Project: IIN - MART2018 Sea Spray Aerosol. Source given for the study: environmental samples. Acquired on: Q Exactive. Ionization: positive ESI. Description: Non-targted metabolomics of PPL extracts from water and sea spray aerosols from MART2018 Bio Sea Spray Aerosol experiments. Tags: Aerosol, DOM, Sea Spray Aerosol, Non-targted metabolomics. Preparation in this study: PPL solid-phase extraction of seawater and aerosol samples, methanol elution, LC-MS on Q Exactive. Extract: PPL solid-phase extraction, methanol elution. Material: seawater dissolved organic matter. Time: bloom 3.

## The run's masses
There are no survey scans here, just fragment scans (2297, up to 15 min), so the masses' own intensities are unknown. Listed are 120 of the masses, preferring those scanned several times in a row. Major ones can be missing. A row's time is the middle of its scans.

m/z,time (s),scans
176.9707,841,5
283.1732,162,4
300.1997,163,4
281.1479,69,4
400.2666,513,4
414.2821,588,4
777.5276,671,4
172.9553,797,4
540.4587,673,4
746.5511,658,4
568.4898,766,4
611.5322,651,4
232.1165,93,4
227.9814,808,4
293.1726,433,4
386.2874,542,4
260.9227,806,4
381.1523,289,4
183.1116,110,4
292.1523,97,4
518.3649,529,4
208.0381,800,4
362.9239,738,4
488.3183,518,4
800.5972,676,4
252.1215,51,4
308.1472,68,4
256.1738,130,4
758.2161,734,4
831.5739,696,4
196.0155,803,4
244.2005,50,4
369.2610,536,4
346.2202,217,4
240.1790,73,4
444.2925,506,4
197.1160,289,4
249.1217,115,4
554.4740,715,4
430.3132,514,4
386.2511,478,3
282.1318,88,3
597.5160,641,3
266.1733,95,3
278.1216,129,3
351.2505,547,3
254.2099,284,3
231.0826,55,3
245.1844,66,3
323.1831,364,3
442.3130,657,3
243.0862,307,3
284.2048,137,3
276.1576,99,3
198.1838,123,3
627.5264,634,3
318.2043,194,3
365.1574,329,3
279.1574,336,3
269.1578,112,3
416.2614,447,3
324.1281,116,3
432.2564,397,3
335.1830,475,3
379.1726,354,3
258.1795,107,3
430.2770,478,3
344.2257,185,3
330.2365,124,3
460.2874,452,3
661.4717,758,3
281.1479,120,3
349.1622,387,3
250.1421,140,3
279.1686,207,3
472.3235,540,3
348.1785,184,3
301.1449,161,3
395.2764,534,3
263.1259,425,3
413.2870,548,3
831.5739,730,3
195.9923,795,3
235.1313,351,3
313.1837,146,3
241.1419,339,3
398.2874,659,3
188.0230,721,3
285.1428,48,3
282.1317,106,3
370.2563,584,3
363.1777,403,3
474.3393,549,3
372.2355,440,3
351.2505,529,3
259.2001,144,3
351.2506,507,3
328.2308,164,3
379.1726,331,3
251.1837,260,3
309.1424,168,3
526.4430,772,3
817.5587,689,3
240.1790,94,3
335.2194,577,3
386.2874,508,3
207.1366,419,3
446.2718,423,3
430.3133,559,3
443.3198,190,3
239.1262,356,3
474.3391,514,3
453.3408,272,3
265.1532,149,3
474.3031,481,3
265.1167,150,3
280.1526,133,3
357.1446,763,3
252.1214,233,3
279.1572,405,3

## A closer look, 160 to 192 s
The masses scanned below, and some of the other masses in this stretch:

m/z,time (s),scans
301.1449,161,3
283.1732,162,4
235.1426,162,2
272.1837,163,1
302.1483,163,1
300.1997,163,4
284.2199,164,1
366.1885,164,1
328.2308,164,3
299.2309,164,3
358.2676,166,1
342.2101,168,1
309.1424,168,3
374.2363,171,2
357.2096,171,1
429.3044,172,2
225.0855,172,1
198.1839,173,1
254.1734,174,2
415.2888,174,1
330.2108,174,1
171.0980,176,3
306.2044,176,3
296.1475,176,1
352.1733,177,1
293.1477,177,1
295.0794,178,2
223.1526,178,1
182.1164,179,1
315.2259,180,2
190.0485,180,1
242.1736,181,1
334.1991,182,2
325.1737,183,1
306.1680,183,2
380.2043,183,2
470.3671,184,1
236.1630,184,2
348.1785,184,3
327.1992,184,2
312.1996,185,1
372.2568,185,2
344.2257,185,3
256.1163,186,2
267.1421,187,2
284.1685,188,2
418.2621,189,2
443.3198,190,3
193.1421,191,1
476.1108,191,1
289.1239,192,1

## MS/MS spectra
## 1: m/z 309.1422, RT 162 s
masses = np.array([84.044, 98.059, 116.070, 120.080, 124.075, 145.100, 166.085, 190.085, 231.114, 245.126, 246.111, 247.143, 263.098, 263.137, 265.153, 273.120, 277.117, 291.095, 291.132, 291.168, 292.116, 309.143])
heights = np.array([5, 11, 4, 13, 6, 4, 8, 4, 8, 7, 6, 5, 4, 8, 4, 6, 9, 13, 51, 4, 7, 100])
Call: Ion C15H21N2O5+, likely [M+H]+ of C15H20N2O5; structure open.
Annotated peaks: 84.044 = C4H6NO+; 98.059 = C5H8NO+; 116.070 = C5H10NO2+ (C10H11NO3 lost); 120.080 = C8H10N+ (C7H11NO5 lost); 124.075 = C7H10NO+ (C8H11NO4 lost); 145.100 = C11H13+ (C4H8N2O5 lost); 166.085 = C9H12NO2+ (C6H9NO3 lost); 190.085 = C11H12NO2+ (C4H9NO3 lost); 245.126 = C14H17N2O2+ (CH2O2 + H2O lost); 246.111 = C14H16NO3+ (CH5NO2 lost); 247.143 = C14H19N2O2+ (CH2O3 lost); 263.137 = C14H19N2O3+ (CH2O2 lost); 265.153 = C14H21N2O3+ (CO2 lost); 277.117 = C14H17N2O4+ (CH4O lost); 291.132 = C15H19N2O4+ (H2O lost); 292.116 = C15H18NO5+ (NH3 lost); 309.143 = precursor

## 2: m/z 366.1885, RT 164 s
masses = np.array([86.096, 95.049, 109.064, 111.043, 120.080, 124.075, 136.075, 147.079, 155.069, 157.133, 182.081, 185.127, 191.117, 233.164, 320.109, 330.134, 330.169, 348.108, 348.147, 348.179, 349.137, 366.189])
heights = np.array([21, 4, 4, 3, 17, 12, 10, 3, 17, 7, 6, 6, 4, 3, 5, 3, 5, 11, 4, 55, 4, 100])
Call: Ion formula probably C19H28NO6+.
Annotated peaks: 86.096 = C5H12N+; 95.049 = C6H7O+; 109.064 = C7H9O+; 111.043 = C6H7O2+; 120.080 = C8H10N+; 124.075 = C7H10NO+; 136.075 = C8H10NO+; 147.079 = C10H11O+; 155.069 = C8H11O3+; 182.081 = C9H12NO3+ (C10H16O3 lost); 348.179 = C19H26NO5+ (H2O lost); 366.189 = precursor

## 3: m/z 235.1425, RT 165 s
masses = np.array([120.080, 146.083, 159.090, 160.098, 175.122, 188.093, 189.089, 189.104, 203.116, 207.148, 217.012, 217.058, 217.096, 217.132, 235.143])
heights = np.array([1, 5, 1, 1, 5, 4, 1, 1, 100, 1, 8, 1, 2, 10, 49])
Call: Ion C13H19N2O2+, likely [M+H]+ of C13H18N2O2; structure open.
Annotated peaks: 175.122 = C11H15N2+ (C2H4O2 lost); 203.116 = C12H15N2O+ (CH4O lost); 217.132 = C13H17N2O+ (H2O lost); 235.143 = precursor

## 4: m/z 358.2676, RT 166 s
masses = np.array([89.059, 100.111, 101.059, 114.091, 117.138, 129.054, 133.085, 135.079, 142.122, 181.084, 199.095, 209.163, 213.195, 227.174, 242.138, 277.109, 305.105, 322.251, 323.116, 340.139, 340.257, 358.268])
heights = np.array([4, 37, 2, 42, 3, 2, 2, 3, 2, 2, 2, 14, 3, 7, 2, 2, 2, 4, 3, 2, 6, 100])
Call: Ion C18H36N3O4+, likely [M+H]+ of C18H35N3O4; structure open. Likely class: Fatty Acyls.
Chance of each structure for C18H35N3O4 [M+H]+: 6-[6-(6-aminohexanoylamino)hexanoylamino]hexanoic acid, NCCCCCC(=O)NCCCCCC(=O)NCCCCCC(=O)O, p=0.06; NCCCCCCNC(=O)CCCCC(=O)NCCCCCC(=O)O (in silico), p=0.05; none of these, p=0.89
Annotated peaks: 100.111 = C6H14N+; 101.059 = C5H9O2+; 114.091 = C6H12NO+; 117.138 = C6H17N2+; 129.054 = C6H9O3+; 135.079 = C9H11O+; 142.122 = C8H16NO+; 181.084 = C10H13O3+; 199.095 = C10H15O4+ (C8H21N3 lost); 209.163 = C12H21N2O+ (C6H15NO3 lost); 213.195 = C12H25N2O+ (C6H11NO3 lost); 227.174 = C12H23N2O2+ (C6H13NO2 lost); 242.138 = C12H20NO4+ (C6H16N2 lost); 340.257 = C18H34N3O3+ (H2O lost); 358.268 = precursor

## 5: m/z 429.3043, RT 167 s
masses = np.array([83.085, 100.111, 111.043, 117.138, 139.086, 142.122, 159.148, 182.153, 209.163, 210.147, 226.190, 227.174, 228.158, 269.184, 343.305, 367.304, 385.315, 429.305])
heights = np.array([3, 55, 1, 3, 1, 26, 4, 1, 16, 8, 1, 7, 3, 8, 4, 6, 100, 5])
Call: Ion C21H41N4O5+, likely [M+H]+ of C21H40N4O5; structure open. Likely class: Fatty Acyls.
Annotated peaks: 100.111 = C6H14N+; 142.122 = C8H16NO+; 159.148 = C8H19N2O+; 209.163 = C12H21N2O+; 210.147 = C12H20NO2+; 227.174 = C12H23N2O2+; 269.184 = C14H25N2O3+ (C7H16N2O2 lost); 367.304 = C20H39N4O2+ (CH2O3 lost); 385.315 = C20H41N4O3+ (CO2 lost); 429.305 = precursor

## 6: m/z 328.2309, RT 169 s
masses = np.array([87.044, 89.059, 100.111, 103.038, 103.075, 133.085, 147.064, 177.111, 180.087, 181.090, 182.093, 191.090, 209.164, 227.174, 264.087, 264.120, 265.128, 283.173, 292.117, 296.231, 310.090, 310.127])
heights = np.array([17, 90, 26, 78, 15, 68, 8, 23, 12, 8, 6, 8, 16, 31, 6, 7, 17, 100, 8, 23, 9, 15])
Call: Composition C14H34NO7+; not identified further.
Annotated peaks: 87.044 = C4H7O2+; 89.059 = C4H9O2+; 103.038 = C4H7O3+; 103.075 = C5H11O2+; 133.085 = C6H13O3+; 147.064 = C6H11O4+; 177.111 = C8H17O4+; 283.173 = C12H27O7+ (C2H7N lost)

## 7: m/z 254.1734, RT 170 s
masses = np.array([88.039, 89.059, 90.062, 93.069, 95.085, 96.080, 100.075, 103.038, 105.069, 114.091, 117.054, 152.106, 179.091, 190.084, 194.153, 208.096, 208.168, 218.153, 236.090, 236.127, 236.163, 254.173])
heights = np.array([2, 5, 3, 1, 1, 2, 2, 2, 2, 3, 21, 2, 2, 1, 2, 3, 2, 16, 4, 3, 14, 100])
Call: Ion C14H24NO3+, likely [M+H]+ of C14H23NO3; structure open.
Annotated peaks: 88.039 = C3H6NO2+ (C11H18O lost); 93.069 = C7H9+ (C7H15NO3 lost); 95.085 = C7H11+ (C7H13NO3 lost); 96.080 = C6H10N+ (C8H14O3 lost); 100.075 = C5H10NO+ (C9H14O2 lost); 103.038 = C4H7O3+ (C10H17N lost); 105.069 = C8H9+ (C6H15NO3 lost); 114.091 = C6H12NO+ (C8H12O2 lost); 117.054 = C5H9O3+ (C9H15N lost); 152.106 = C9H14NO+ (C5H10O2 lost); 194.153 = C12H20NO+ (C2H4O2 lost); 208.168 = C13H22NO+ (CH2O2 lost); 218.153 = C14H20NO+ (2 H2O lost); 236.163 = C14H22NO2+ (H2O lost); 254.173 = precursor

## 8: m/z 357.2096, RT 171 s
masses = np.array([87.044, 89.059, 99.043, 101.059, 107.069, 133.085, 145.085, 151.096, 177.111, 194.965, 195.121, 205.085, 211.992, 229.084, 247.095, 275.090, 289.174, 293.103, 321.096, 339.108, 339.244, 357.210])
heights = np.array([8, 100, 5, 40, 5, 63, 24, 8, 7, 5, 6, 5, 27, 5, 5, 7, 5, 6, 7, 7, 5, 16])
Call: Ion C15H33O9+, likely [M+H]+ of C15H32O9; structure open.
Annotated peaks: 87.044 = C4H7O2+; 89.059 = C4H9O2+; 99.043 = C5H7O2+; 101.059 = C5H9O2+; 107.069 = C4H11O3+; 133.085 = C6H13O3+; 145.085 = C7H13O3+; 151.096 = C6H15O4+; 177.111 = C8H17O4+ (C7H16O5 lost); 195.121 = C8H19O5+ (C7H14O4 lost); 357.210 = precursor

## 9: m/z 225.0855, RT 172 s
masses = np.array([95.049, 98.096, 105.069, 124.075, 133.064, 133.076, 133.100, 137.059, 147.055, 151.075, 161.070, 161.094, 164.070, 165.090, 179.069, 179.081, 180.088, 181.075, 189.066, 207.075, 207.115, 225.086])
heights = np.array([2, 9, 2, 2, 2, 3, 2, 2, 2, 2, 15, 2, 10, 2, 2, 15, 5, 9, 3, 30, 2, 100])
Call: Ion C10H13N2O4+, likely [M+H]+ of C10H12N2O4; structure open.
Annotated peaks: 95.049 = C6H7O+ (C4H6N2O3 lost); 105.069 = C8H9+ (C2H4N2O4 lost); 124.075 = C7H10NO+ (C3H3NO3 lost); 133.064 = C9H9O+ (CH4N2O3 lost); 133.076 = C8H9N2+ (C2H4O4 lost); 137.059 = C8H9O2+ (C2H4N2O2 lost); 147.055 = C8H7N2O+ (C2H6O3 lost); 151.075 = C9H11O2+ (CH2N2O2 lost); 161.070 = C9H9N2O+ (CH2O2 + H2O lost); 164.070 = C9H10NO2+ (CH3NO2 lost); 179.081 = C9H11N2O2+ (CH2O2 lost); 180.088 = C9H12N2O2+•; 189.066 = C10H9N2O2+ (2 H2O lost); 207.075 = C10H11N2O3+ (H2O lost); 225.086 = precursor

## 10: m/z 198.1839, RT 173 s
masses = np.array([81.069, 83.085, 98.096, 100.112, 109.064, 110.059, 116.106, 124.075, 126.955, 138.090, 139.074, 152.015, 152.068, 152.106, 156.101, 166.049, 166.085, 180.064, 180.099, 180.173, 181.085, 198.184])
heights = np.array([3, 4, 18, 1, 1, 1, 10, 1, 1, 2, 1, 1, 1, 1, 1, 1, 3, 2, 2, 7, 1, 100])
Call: Ion C12H24NO+, likely [M+H]+ of C12H23NO; structure open.
Chance of each structure for C12H23NO [M+H]+: 2-(cyclohexylamino)cyclohexan-1-ol, OC1CCCCC1NC1CCCCC1, p=0.31; none of these, p=0.69
Annotated peaks: 81.069 = C6H9+ (C6H15NO lost); 83.085 = C6H11+ (C6H13NO lost); 98.096 = C6H12N+ (C6H12O lost); 116.106 = C6H14NO+ (C6H10 lost); 180.173 = C12H22N+ (H2O lost); 198.184 = precursor

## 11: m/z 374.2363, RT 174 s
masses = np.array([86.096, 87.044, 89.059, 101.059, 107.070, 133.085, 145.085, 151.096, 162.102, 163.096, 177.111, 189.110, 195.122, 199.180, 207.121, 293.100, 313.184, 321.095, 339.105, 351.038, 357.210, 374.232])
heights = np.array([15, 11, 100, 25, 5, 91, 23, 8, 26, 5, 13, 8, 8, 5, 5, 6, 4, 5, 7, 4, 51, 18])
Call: Comes out with scan 8, and together they fit one molecule, C15H32O9, as [M+H]+ there and [M+NH4]+ here. So this ion is probably C15H36NO9+.
Annotated peaks: 87.044 = C4H7O2+; 89.059 = C4H9O2+; 101.059 = C5H9O2+; 107.070 = C4H11O3+; 133.085 = C6H13O3+; 145.085 = C7H13O3+; 151.096 = C6H15O4+; 163.096 = C7H15O4+; 177.111 = C8H17O4+; 189.110 = C9H17O4+; 195.122 = C8H19O5+ (C7H17NO4 lost); 313.184 = C13H29O8+ (C2H7NO lost); 357.210 = C15H33O9+ (NH3 lost); 374.232 = precursor

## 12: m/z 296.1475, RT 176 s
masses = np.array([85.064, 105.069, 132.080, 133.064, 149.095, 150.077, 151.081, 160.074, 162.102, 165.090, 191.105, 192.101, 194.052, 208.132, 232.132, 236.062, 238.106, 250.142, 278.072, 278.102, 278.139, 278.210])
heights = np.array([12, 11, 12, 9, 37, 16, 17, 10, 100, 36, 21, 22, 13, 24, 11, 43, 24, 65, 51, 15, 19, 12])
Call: Precursor loses CH2O2 to 250.142, CH2O2 + H2O to 232.132. By mass alone: 165.090 C10H13O2+, 162.102 C9H12N3+, 150.077 C6H8N5+, 149.095 C10H13O+, 132.080 C9H10N+, 105.069 C8H9+, 85.064 C5H9O+.

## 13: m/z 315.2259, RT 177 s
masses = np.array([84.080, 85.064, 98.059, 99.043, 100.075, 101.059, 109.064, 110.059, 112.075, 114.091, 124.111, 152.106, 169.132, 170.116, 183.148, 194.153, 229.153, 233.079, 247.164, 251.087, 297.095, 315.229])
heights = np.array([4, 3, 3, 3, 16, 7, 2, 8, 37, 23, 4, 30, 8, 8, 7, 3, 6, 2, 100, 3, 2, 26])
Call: Precursor loses C5H8 to 247.164. Tentative formulas, best first: C16H31N2O4+, score 0.72. The first would be C16H30N2O4 as [M+H]+. If C16H31N2O4+: peaks explained: 247.164 C11H23N2O4+, 229.153 C11H21N2O3+, 183.148 C10H19N2O+, 170.116 C9H16NO2+, 169.132 C9H17N2O+, 152.106 C9H14NO+, 114.091 C6H12NO+, 112.075 C6H10NO+, 110.059 C6H8NO+, 101.059 C5H9O2+, 100.075 C5H10NO+.

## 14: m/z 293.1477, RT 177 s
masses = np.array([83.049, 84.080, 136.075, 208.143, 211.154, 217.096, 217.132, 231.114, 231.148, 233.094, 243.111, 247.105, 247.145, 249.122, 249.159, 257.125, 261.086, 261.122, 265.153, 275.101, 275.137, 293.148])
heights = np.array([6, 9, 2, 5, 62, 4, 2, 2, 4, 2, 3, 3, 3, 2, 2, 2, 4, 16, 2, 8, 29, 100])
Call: Ion formula probably C15H21N2O4+. The call may need more than this one scan.

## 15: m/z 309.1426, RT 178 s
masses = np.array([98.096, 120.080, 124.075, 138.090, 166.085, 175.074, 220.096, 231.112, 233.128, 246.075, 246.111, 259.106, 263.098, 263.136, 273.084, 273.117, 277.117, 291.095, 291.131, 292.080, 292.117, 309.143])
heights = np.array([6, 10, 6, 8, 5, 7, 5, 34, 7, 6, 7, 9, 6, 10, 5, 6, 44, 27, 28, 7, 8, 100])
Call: Ion formula probably C15H21N2O5+.
Annotated peaks: 98.096 = C6H12N+; 120.080 = C8H10N+ (C7H11NO5 lost); 124.075 = C7H10NO+ (C8H11NO4 lost); 138.090 = C8H12NO+ (C7H9NO4 lost); 166.085 = C9H12NO2+ (C6H9NO3 lost); 175.074 = C11H11O2+ (C4H10N2O3 lost); 220.096 = C12H14NO3+ (C3H7NO2 lost); 231.112 = C13H15N2O2+ (C2H6O3 lost); 233.128 = C13H17N2O2+ (C2H4O3 lost); 246.075 = C13H12NO4+; 246.111 = C14H16NO3+ (CH5NO2 lost); 259.106 = C14H15N2O3+; 263.136 = C14H19N2O3+ (CH2O2 lost); 277.117 = C14H17N2O4+ (CH4O lost); 291.131 = C15H19N2O4+ (H2O lost); 292.117 = C15H18NO5+ (NH3 lost); 309.143 = precursor

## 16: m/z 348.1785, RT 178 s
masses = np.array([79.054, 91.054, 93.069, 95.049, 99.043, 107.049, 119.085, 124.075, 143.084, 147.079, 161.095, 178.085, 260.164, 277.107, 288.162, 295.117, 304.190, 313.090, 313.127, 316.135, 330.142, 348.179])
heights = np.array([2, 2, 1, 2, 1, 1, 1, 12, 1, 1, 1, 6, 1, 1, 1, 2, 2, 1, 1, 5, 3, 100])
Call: Ion formula probably C19H26NO5+.
Annotated peaks: 79.054 = C6H7+; 91.054 = C7H7+; 93.069 = C7H9+; 95.049 = C6H7O+; 99.043 = C5H7O2+; 107.049 = C7H7O+; 119.085 = C9H11+; 124.075 = C7H10NO+; 143.084 = C11H11+; 147.079 = C10H11O+; 161.095 = C11H13O+ (C8H13NO4 lost); 178.085 = C10H12NO2+ (C9H14O3 lost); 348.179 = precursor

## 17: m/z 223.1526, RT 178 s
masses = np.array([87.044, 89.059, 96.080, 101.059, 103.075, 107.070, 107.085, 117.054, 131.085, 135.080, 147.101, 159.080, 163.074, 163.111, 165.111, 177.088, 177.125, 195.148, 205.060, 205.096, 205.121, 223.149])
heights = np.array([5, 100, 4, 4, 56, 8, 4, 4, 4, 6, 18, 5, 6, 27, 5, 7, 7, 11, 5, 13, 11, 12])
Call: Ion C10H23O5+, likely [M+H]+ of C10H22O5; structure open. Likely class: Organooxygen compounds.
Chance of each structure for C10H22O5 [M+H]+: CC(O)COC(C)COCCOCCO (in silico), p=0.08; 2-[2-[2-(2-hydroxyethoxy)ethoxy]propoxy]propan-1-ol, CC(CO)OCC(C)OCCOCCO, p=0.05; CC(O)COCC(C)OCCOCCO (in silico), p=0.04; none of these, p=0.83
Annotated peaks: 87.044 = C4H7O2+; 89.059 = C4H9O2+ (C6H14O3 lost); 103.075 = C5H11O2+ (C5H12O3 lost); 107.070 = C4H11O3+ (C6H12O2 lost); 135.080 = C9H11O+; 147.101 = C7H15O3+ (C3H8O2 lost); 165.111 = C7H17O4+ (C3H6O lost)

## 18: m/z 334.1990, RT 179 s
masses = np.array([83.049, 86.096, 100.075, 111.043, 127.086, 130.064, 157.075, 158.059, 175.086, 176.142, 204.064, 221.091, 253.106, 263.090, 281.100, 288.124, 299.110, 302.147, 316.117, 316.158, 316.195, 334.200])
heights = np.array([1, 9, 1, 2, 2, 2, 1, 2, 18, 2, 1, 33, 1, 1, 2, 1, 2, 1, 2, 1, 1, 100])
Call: By mass alone: 130.064 C9H8N+, 127.086 C6H11N2O+, 111.043 C6H7O2+, 86.096 C5H12N+.

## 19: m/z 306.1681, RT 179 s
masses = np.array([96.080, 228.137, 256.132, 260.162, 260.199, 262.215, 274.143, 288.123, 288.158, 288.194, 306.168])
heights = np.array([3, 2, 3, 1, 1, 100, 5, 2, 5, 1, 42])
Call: Composition C17H24NO4+; not identified further.

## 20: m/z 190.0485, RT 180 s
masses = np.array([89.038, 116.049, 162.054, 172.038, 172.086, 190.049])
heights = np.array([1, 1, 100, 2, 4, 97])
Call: Tentatively Kynurenic acid, O=C(O)c1cc(=O)c2ccccc2[nH]1 (C10H7NO3, [M+H]+).
Chance of each structure for C10H7NO3 [M+H]+: Kynurenic acid, O=C(O)c1cc(=O)c2ccccc2[nH]1, p=0.65; 8-hydroxy-2-quinolinecarboxylic acid, O=C(O)c1ccc2cccc(O)c2n1, p=0.05; none of these, p=0.30
Annotated peaks: 162.054 = C9H8NO2+ (CO lost); 190.049 = precursor

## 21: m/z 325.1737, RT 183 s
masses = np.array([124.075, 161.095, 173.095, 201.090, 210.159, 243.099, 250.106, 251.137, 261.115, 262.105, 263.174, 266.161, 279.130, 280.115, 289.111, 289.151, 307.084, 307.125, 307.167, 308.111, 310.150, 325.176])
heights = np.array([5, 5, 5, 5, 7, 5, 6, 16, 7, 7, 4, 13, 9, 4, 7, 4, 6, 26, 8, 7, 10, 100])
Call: Ion formula probably C16H25N2O5+. The call may need more than this one scan.
Annotated peaks: 124.075 = C7H10NO+; 161.095 = C11H13O+ (C5H12N2O4 lost); 173.095 = C12H13O+ (C4H12N2O4 lost); 201.090 = C13H13O2+; 243.099 = C15H15O3+; 250.106 = C13H16NO4+ (C3H9NO lost); 251.137 = C13H19N2O3+ (C3H6O2 lost); 262.105 = C14H16NO4+; 263.174 = C15H23N2O2+ (CH2O3 lost); 266.161 = C14H22N2O3+•; 280.115 = C14H18NO5+ (C2H7N lost); 310.150 = C15H22N2O5+•; 325.176 = precursor

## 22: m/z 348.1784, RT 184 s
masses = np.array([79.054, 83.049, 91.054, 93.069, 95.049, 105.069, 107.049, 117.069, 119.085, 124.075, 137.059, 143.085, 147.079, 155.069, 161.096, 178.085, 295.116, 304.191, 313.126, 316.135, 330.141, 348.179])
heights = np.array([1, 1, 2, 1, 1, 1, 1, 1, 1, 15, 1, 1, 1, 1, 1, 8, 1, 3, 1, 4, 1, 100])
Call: Ion formula probably C19H26NO5+.
Annotated peaks: 79.054 = C6H7+; 83.049 = C5H7O+; 91.054 = C7H7+; 93.069 = C7H9+; 95.049 = C6H7O+; 105.069 = C8H9+; 107.049 = C7H7O+; 117.069 = C9H9+; 119.085 = C9H11+; 124.075 = C7H10NO+; 137.059 = C8H9O2+; 143.085 = C11H11+; 147.079 = C10H11O+; 155.069 = C8H11O3+ (C11H15NO2 lost); 161.096 = C11H13O+ (C8H13NO4 lost); 178.085 = C10H12NO2+ (C9H14O3 lost); 348.179 = precursor

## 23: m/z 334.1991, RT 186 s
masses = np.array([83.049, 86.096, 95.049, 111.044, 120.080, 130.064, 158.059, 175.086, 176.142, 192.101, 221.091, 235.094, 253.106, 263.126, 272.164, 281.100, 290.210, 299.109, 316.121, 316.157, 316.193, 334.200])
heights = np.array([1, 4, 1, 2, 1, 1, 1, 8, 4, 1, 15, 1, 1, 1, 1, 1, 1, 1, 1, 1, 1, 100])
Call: By mass alone: 130.064 C9H8N+, 111.044 C6H7O2+, 86.096 C5H12N+, 83.049 C5H7O+.

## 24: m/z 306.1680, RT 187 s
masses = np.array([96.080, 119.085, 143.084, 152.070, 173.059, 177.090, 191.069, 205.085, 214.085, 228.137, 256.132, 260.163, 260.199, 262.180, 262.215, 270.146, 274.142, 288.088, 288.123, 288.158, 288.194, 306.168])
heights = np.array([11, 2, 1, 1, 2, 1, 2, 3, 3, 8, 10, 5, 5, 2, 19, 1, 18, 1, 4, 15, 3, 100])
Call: Ion C17H24NO4+, likely [M+H]+ of C17H23NO4; structure open.
Chance of each structure for C17H23NO4 [M+H]+: COC1CC=C2CCN3CCCC4(O)COC(=O)C=C4C23C1, p=0.24; COC1CC=C2CCN3CCCC4(CO)OC(=O)C=C4C23C1, p=0.05; none of these, p=0.71
Annotated peaks: 96.080 = C6H10N+; 119.085 = C9H11+ (C8H13NO4 lost); 143.084 = C11H11+ (C6H13NO4 lost); 152.070 = C8H10NO2+ (C9H14O2 lost); 173.059 = C11H9O2+ (C6H15NO2 lost); 177.090 = C11H13O2+ (C6H11NO2 lost); 191.069 = C11H11O3+ (C6H13NO lost); 205.085 = C12H13O3+ (C5H11NO lost); 228.137 = C15H18NO+ (C2H6O3 lost); 256.132 = C16H18NO2+; 260.163 = C16H22NO2+ (CH2O2 lost); 270.146 = C17H20NO2+ (2 H2O lost); 274.142 = C16H20NO3+ (CH4O lost); 288.158 = C17H22NO3+ (H2O lost); 306.168 = precursor

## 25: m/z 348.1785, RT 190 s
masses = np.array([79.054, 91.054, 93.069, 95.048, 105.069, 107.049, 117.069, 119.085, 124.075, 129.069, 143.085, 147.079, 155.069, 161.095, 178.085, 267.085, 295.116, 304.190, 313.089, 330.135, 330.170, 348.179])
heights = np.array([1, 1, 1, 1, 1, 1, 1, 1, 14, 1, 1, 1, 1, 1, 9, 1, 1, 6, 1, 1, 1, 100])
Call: Ion formula probably C19H26NO5+.
Annotated peaks: 79.054 = C6H7+; 91.054 = C7H7+; 93.069 = C7H9+; 95.048 = C6H7O+; 105.069 = C8H9+; 107.049 = C7H7O+; 117.069 = C9H9+; 119.085 = C9H11+; 124.075 = C7H10NO+; 129.069 = C10H9+; 143.085 = C11H11+; 147.079 = C10H11O+; 155.069 = C8H11O3+ (C11H15NO2 lost); 161.095 = C11H13O+ (C8H13NO4 lost); 178.085 = C10H12NO2+ (C9H14O3 lost); 348.179 = precursor

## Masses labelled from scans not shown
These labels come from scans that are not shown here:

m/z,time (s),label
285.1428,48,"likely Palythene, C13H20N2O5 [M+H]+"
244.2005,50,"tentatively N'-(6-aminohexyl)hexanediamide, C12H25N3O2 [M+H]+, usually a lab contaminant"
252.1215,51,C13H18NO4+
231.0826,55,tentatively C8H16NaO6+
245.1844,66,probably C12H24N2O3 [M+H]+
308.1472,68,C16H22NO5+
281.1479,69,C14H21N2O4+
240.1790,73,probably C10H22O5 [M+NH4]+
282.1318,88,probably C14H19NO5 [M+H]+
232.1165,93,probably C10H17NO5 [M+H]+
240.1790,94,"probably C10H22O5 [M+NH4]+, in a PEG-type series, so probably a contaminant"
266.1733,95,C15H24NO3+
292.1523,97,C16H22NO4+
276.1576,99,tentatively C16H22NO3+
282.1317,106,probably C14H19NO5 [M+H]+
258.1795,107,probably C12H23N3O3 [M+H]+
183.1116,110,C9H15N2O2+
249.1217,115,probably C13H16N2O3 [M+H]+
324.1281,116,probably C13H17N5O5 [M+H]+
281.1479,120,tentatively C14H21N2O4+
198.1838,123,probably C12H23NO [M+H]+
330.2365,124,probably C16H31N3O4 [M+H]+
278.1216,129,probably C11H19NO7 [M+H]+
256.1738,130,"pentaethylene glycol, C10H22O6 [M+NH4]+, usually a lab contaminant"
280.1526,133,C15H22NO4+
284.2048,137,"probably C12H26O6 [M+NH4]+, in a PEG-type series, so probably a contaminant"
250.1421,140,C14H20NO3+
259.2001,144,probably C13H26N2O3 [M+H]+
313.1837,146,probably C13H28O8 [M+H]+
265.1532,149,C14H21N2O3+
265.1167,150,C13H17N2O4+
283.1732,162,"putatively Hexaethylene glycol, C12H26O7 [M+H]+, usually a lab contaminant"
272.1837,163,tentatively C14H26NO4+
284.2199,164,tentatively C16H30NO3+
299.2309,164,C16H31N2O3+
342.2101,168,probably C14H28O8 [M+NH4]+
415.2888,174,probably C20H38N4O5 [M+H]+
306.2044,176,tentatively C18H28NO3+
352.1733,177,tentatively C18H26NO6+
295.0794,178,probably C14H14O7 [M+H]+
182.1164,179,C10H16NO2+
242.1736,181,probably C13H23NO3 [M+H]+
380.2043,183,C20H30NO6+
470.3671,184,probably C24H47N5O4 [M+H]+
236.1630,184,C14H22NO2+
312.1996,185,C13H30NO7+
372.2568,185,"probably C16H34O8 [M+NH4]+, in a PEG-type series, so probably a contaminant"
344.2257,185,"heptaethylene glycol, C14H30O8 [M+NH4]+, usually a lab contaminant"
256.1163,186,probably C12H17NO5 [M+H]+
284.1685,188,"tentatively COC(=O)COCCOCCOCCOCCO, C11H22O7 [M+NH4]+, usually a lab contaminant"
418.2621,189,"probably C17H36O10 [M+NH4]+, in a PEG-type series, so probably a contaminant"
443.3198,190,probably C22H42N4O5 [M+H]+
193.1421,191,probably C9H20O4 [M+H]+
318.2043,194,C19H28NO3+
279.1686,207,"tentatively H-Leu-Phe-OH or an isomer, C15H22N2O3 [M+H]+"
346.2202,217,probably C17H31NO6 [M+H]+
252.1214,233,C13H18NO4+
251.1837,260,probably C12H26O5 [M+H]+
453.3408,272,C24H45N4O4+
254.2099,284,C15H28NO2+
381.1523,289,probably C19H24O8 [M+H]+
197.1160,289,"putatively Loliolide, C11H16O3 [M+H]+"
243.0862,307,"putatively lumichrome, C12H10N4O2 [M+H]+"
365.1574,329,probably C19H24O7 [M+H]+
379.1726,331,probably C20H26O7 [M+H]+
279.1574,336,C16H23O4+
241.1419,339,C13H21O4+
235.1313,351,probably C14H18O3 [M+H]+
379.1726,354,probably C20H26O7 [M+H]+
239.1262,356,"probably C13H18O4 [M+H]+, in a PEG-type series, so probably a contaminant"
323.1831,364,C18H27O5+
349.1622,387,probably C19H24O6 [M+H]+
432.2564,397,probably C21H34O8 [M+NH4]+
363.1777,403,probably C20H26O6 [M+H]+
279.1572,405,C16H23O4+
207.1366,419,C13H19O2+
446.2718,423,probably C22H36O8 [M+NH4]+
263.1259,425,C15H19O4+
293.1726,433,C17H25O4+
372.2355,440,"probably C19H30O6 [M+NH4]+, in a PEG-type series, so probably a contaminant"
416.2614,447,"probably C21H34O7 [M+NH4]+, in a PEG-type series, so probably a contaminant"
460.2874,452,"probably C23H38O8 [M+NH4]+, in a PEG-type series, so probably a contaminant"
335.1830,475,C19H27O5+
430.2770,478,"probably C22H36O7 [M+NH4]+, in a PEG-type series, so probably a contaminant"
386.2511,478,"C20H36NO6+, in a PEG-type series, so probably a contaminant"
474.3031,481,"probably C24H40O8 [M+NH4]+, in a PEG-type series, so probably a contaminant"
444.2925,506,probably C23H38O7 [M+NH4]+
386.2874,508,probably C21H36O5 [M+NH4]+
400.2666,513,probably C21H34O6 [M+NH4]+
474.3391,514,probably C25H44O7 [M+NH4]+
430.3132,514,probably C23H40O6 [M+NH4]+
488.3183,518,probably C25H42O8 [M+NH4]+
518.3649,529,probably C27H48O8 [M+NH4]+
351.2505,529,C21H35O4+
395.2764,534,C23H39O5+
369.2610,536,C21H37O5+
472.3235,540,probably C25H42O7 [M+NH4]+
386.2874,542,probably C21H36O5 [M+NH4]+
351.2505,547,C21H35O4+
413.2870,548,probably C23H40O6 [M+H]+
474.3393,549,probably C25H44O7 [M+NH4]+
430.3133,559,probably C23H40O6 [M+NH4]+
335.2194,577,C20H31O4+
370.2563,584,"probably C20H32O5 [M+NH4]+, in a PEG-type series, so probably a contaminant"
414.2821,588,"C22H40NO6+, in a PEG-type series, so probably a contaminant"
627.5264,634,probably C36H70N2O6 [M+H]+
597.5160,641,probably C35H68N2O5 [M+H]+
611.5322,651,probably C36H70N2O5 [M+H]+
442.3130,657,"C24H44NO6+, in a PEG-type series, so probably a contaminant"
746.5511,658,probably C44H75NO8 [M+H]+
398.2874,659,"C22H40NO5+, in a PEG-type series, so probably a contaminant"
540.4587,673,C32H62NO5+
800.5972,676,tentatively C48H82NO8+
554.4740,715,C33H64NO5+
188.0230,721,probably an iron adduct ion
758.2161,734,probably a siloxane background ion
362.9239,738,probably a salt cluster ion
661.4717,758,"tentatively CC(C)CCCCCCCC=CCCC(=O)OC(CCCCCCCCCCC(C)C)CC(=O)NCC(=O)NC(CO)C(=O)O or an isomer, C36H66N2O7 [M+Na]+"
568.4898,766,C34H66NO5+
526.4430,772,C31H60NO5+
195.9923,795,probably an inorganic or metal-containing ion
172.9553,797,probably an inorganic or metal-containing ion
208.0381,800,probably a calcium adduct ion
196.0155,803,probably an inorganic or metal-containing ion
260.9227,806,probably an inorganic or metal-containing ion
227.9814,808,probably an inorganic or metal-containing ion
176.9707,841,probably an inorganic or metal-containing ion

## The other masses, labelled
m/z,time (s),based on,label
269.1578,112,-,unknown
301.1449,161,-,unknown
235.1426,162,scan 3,probably C13H18N2O2 [M+H]+
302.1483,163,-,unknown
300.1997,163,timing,"probably [M+NH4]+ of the molecule that gives 283.1732 (putatively Hexaethylene glycol), usually a lab contaminant"
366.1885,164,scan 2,tentatively C19H28NO6+
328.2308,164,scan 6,"C14H34NO7+, in a PEG-type series, so probably a contaminant"
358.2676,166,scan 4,probably C18H35N3O4 [M+H]+
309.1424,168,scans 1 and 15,probably C15H20N2O5 [M+H]+
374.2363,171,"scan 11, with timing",probably [M+NH4]+ of the molecule that gives 357.2096 (C15H32O9)
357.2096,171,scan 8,probably C15H32O9 [M+H]+
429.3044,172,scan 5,probably C21H40N4O5 [M+H]+
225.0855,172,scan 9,probably C10H12N2O4 [M+H]+
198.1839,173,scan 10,probably C12H23NO [M+H]+
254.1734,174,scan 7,probably C14H23NO3 [M+H]+
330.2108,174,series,"likely an ethoxylated polymer, in a series with steps of C2H4O"
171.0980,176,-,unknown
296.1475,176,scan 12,unknown
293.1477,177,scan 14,tentatively C15H21N2O4+
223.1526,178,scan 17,probably C10H22O5 [M+H]+
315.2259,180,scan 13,unknown
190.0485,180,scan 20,"tentatively Kynurenic acid, C10H7NO3 [M+H]+"
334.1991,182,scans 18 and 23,unknown
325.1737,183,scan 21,tentatively C16H25N2O5+
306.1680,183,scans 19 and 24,probably C17H23NO4 [M+H]+
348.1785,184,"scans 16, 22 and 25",tentatively C19H26NO5+
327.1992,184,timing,"probably [M+H]+ of the molecule that gives 344.2257 (heptaethylene glycol), usually a lab contaminant"
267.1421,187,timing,"probably [M+H]+ of the molecule that gives 284.1685 (tentatively COC(=O)COCCOCCOCCOCCO), usually a lab contaminant"
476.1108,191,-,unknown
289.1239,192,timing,"probably [M+Na]+ of the molecule that gives 284.1685 (tentatively COC(=O)COCCOCCOCCOCCO), usually a lab contaminant"
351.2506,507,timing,probably [M+H-H2O]+ of the molecule that gives 386.2874 (C21H36O5)
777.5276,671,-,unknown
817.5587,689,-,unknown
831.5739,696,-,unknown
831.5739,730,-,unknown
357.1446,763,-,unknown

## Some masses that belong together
- At 162 s, 2 masses probably come from one molecule, putatively Hexaethylene glycol (C12H26O7), usually a lab contaminant: 283.1732 [M+H]+ and 300.1997 [M+NH4]+.
- At 171 s, 2 masses probably come from one molecule, C15H32O9: 357.2096 [M+H]+ and 374.2363 [M+NH4]+.
- At 185 s, 2 masses probably come from one molecule, heptaethylene glycol (C14H30O8), usually a lab contaminant: 344.2257 [M+NH4]+ and 327.1992 [M+H]+.
- At 188 s, 3 masses probably come from one molecule, tentatively COC(=O)COCCOCCOCCOCCO (C11H22O7), usually a lab contaminant: 284.1685 [M+NH4]+, 267.1421 [M+H]+ and 289.1239 [M+Na]+.
- At 508 s, 2 masses probably come from one molecule, C21H36O5: 386.2874 [M+NH4]+ and 351.2506 [M+H-H2O]+.